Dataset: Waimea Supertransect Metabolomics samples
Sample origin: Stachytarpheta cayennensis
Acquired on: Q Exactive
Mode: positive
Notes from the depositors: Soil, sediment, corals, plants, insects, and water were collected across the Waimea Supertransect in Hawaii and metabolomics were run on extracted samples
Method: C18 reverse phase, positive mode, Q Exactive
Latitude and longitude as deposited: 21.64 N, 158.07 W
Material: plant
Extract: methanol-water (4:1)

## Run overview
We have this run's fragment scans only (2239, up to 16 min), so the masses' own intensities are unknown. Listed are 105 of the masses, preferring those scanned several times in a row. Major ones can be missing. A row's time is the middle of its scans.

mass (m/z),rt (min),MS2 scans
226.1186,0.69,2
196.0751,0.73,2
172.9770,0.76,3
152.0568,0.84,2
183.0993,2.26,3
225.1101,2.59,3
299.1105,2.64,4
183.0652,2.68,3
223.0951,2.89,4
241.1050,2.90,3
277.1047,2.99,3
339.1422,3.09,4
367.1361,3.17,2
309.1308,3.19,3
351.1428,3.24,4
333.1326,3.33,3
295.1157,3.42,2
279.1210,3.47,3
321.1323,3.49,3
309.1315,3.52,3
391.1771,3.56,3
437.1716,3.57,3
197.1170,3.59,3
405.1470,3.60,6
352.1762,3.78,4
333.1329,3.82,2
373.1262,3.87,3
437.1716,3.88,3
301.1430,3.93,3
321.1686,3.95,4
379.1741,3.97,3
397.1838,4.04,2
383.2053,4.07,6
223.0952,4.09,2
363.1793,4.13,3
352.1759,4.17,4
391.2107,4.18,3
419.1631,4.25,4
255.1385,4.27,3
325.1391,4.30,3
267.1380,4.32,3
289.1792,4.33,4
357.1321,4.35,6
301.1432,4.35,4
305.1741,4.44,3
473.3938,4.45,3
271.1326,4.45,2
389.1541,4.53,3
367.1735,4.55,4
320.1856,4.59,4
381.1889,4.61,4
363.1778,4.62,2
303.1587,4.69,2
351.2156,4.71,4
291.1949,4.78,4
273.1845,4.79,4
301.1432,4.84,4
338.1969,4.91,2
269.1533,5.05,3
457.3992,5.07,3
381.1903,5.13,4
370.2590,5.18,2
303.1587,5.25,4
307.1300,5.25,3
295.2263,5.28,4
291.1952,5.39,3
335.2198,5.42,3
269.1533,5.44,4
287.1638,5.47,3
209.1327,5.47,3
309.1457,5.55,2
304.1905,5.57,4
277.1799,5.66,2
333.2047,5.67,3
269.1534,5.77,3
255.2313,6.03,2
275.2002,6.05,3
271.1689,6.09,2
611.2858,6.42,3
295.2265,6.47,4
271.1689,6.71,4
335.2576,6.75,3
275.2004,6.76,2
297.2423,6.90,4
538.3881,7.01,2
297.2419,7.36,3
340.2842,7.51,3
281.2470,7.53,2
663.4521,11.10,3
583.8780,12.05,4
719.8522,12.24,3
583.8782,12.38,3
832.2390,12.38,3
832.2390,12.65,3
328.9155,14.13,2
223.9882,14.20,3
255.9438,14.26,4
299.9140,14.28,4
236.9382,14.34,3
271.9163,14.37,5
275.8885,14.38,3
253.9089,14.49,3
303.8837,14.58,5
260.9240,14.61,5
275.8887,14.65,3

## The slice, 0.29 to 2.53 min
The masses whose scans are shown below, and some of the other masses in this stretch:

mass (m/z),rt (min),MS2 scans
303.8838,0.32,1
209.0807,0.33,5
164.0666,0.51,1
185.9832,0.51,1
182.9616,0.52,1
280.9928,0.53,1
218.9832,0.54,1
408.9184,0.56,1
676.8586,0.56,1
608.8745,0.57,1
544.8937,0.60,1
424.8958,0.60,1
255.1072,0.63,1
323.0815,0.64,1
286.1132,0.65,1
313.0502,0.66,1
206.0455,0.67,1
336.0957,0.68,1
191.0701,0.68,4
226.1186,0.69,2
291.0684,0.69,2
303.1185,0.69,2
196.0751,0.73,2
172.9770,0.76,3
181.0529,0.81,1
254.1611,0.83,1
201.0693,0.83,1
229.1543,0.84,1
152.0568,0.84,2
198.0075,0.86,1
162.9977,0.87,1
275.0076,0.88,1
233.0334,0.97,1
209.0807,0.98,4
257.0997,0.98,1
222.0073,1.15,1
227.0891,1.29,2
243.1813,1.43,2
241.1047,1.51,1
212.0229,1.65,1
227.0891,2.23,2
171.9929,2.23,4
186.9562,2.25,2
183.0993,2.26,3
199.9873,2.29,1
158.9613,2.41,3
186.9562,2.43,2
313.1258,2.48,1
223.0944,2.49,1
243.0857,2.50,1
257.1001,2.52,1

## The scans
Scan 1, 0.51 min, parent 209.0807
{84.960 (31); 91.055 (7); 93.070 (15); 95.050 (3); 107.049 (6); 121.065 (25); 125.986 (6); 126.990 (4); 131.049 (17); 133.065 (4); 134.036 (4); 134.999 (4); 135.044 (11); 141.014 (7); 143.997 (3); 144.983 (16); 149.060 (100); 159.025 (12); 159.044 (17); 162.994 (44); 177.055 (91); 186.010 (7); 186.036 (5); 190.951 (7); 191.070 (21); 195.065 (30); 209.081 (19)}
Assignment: Ion formula C11H13O4+; adduct and structure open.
Peak assignments:
m/z 91.055 C7H7+ (loss of C4H6O4)
m/z 93.070 C7H9+ (loss of C4H4O4)
m/z 107.049 C7H7O+ (loss of C4H6O3)
m/z 121.065 C8H9O+ (loss of C3H4O3)
m/z 131.049 C9H7O+ (loss of C2H6O3)
m/z 135.044 C8H7O2+ (loss of C3H6O2)
m/z 149.060 C9H9O2+ (loss of C2H4O2)
m/z 159.044 C10H7O2+
m/z 177.055 C10H9O3+ (loss of CH4O)
m/z 191.070 C11H11O3+ (loss of H2O)
m/z 195.065 C10H11O4+ (loss of CH2)
m/z 209.081 C11H13O4+ (precursor)

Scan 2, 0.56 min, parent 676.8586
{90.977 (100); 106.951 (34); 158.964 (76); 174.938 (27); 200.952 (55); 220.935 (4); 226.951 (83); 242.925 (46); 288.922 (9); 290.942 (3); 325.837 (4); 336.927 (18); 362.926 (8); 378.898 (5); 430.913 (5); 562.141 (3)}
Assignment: Likely inorganic or metal-containing ion.

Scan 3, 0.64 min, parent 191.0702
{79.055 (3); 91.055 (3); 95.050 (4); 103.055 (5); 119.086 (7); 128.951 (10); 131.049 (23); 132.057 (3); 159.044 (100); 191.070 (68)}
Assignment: Ion formula C11H11O3+; adduct and structure open.
Peak assignments:
m/z 103.055 C8H7+ (loss of C3H4O3)
m/z 119.086 C9H11+ (loss of C2O3)
m/z 131.049 C9H7O+ (loss of C2H4O2)
m/z 159.044 C10H7O2+ (loss of CH4O)
m/z 191.070 C11H11O3+ (precursor)

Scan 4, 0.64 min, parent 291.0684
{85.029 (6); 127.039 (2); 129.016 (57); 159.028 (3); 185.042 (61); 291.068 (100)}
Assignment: C9H16NaO9+; most likely C9H16O9 as [M+Na]+. No structure assigned.
Possible structures for C9H16O9 [M+Na]+ (probability):
2-(beta-mannosyl)-glyceric acid, O=C(O)C(CO)OC1OC(CO)C(O)C(O)C1O (16%)
beta-mannosylglycerate, O=C(OC1OC(CO)C(O)C(O)C1O)C(O)CO (4%)
other (80%)
Peak assignments:
m/z 85.029 C4H5O2+
m/z 129.016 C3H6NaO4+ (loss of C6H10O5)
m/z 185.042 C6H10NaO5+ (loss of C3H6O4)
m/z 291.068 C9H16NaO9+ (precursor)

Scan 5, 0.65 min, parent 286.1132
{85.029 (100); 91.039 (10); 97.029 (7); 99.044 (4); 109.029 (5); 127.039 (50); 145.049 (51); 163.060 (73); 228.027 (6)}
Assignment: Appears at about the same time as scan 4, and together they fit one molecule, C9H16O9, as [M+Na]+ there and [M+NH4]+ here. The ion is then C9H20NO9+.
Peak assignments:
m/z 85.029 C4H5O2+
m/z 91.039 C3H7O3+ (loss of C6H13NO6)
m/z 97.029 C5H5O2+
m/z 109.029 C6H5O2+
m/z 127.039 C6H7O3+
m/z 145.049 C6H9O4+
m/z 163.060 C6H11O5+ (loss of C3H9NO4)

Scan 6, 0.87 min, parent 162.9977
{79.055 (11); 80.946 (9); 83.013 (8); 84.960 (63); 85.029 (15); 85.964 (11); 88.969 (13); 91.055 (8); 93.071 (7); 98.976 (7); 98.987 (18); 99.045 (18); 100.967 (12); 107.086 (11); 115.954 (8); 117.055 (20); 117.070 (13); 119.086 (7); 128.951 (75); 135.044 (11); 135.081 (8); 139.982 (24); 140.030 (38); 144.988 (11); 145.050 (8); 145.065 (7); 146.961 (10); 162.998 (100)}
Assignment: Precursor loses H2O to 144.988. Formula: undetermined. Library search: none.

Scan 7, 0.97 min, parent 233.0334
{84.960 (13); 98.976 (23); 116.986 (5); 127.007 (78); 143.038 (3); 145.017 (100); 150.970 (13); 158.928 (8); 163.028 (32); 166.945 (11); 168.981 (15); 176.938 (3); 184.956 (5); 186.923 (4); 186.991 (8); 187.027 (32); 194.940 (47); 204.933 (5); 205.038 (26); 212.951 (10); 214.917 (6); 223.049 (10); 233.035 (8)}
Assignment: Precursor loses CO to 205.038, CH2O2 to 187.027. Formula: undetermined. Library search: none.

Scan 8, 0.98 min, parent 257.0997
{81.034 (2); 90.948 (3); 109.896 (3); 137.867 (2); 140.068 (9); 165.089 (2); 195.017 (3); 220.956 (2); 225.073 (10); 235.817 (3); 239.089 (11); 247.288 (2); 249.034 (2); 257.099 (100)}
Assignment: Tentative composition C10H18NaO6+.

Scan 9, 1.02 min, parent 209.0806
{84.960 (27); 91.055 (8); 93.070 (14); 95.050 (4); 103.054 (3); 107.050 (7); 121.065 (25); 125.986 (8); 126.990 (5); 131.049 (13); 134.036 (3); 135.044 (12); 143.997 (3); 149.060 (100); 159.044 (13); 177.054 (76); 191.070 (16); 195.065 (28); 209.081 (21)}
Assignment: Ion formula C11H13O4+; adduct and structure open.
Peak assignments:
m/z 91.055 C7H7+ (loss of C4H6O4)
m/z 93.070 C7H9+ (loss of C4H4O4)
m/z 95.050 C6H7O+ (loss of C5H6O3)
m/z 107.050 C7H7O+ (loss of C4H6O3)
m/z 121.065 C8H9O+ (loss of C3H4O3)
m/z 131.049 C9H7O+ (loss of C2H6O3)
m/z 135.044 C8H7O2+ (loss of C3H6O2)
m/z 149.060 C9H9O2+ (loss of C2H4O2)
m/z 159.044 C10H7O2+
m/z 177.054 C10H9O3+ (loss of CH4O)
m/z 191.070 C11H11O3+ (loss of H2O)
m/z 195.065 C10H11O4+ (loss of CH2)
m/z 209.081 C11H13O4+ (precursor)

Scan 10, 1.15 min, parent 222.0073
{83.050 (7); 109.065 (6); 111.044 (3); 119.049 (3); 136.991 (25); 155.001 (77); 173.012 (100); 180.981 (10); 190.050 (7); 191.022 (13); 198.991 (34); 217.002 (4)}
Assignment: By mass alone: 83.050 C5H7O+. Formula: undetermined. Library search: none.

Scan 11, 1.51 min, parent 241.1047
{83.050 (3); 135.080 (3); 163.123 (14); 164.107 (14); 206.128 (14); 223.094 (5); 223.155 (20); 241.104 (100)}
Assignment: Precursor loses H2O to 223.094. By mass alone: 83.050 C5H7O+. Formula: undetermined. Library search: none.

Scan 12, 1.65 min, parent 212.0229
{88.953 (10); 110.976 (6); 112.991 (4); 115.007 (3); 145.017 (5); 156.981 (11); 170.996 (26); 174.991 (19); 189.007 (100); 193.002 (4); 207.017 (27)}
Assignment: Likely metal adduct ion.

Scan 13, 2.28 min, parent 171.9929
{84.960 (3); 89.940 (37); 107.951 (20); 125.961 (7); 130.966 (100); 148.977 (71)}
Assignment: Likely inorganic or metal-containing ion.

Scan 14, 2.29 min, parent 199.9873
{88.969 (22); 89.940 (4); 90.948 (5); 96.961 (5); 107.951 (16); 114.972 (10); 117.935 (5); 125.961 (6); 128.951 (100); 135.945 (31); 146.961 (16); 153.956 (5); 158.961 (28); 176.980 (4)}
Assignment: Likely inorganic or metal-containing ion.

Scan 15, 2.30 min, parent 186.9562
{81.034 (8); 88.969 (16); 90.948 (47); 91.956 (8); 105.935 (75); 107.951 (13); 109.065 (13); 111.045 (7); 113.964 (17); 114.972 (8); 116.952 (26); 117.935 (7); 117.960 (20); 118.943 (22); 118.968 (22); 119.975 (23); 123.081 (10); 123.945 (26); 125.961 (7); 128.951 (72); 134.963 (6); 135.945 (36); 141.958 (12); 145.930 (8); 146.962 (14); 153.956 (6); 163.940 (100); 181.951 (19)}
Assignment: Likely inorganic or metal-containing ion.

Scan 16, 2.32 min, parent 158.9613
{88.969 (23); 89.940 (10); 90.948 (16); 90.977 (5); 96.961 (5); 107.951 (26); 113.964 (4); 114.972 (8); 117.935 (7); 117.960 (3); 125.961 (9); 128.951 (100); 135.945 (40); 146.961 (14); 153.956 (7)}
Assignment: Likely salt cluster ion.

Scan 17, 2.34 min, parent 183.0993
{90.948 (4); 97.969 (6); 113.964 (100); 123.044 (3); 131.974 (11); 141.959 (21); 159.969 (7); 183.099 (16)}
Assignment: Likely inorganic or metal-containing ion.

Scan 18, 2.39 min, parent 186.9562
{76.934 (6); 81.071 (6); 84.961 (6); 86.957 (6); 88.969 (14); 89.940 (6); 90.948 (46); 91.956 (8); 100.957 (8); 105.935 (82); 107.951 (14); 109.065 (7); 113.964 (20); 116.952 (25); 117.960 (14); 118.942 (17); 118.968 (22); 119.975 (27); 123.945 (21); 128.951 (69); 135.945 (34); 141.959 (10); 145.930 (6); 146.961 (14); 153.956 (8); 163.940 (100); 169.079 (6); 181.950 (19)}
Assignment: Likely inorganic or metal-containing ion.

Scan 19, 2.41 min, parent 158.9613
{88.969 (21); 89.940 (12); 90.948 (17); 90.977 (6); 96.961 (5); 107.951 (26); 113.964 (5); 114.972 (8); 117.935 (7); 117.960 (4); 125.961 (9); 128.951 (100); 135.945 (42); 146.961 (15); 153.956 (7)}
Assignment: Likely salt cluster ion.

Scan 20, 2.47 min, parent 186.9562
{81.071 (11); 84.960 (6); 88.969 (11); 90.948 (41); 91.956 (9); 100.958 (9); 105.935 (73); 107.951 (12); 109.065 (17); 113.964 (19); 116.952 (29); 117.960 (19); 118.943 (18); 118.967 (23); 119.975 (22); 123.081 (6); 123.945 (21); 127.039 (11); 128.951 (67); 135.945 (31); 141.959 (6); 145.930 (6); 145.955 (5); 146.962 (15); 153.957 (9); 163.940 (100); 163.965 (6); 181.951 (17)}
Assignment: Likely inorganic or metal-containing ion.

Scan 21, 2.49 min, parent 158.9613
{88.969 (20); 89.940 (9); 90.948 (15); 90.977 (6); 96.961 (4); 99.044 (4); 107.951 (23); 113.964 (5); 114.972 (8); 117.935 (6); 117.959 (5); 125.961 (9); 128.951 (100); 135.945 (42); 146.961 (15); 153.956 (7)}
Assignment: Likely salt cluster ion.

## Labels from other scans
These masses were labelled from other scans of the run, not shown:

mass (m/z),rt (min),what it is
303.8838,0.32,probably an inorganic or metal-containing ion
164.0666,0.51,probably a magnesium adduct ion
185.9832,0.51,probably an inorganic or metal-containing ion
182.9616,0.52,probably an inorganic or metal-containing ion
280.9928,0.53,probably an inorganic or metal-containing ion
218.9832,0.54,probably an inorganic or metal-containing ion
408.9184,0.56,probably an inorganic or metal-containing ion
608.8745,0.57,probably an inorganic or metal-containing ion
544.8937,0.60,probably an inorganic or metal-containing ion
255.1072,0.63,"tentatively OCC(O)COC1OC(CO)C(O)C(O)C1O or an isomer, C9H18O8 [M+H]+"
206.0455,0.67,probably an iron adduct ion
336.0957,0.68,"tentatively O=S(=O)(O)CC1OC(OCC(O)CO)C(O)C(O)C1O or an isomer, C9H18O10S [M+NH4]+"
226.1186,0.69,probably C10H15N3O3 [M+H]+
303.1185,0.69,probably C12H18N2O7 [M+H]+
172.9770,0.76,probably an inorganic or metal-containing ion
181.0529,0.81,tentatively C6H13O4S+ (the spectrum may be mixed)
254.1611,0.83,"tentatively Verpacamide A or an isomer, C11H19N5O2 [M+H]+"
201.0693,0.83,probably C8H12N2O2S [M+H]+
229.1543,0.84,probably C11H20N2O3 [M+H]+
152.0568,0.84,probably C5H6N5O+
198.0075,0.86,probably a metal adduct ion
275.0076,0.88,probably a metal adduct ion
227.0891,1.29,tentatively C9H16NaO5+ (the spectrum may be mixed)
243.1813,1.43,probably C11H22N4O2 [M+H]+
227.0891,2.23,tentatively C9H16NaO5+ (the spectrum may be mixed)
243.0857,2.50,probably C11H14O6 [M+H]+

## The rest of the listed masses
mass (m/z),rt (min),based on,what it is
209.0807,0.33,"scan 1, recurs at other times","C11H13O4+ (perhaps background, or a peak's tail)"
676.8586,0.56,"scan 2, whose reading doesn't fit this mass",not assigned
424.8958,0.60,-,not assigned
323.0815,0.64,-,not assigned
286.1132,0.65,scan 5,probably C9H16O9 [M+NH4]+
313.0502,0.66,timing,probably [M+2Na-H]+ of the molecule that gives 286.1132 (C9H16O9)
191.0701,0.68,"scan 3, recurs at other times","C11H11O3+ (perhaps background, or a peak's tail)"
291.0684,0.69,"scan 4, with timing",probably [M+Na]+ of the molecule that gives 286.1132 (C9H16O9)
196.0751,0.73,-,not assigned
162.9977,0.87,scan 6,not assigned
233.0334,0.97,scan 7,not assigned
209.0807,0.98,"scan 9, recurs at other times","C11H13O4+ (perhaps background, or a peak's tail)"
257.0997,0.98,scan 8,tentatively C10H18NaO6+
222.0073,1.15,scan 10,not assigned
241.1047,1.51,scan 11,not assigned
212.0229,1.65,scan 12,probably a metal adduct ion
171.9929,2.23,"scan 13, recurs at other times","probably an inorganic or metal-containing ion (perhaps background, or a peak's tail)"
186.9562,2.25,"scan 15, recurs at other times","probably an inorganic or metal-containing ion (perhaps background, or a peak's tail)"
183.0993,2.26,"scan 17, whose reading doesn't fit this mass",not assigned
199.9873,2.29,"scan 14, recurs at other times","probably an inorganic or metal-containing ion (perhaps background, or a peak's tail)"
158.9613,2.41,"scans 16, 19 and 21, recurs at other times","probably a salt cluster ion (perhaps background, or a peak's tail)"
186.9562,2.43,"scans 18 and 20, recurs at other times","probably an inorganic or metal-containing ion (perhaps background, or a peak's tail)"
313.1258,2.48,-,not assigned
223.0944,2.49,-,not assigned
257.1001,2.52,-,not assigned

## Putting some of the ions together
- At 0.65 min, 3 masses probably come from one molecule, C9H16O9: 286.1132 [M+NH4]+, 291.0684 [M+Na]+ and 313.0502 [M+2Na-H]+.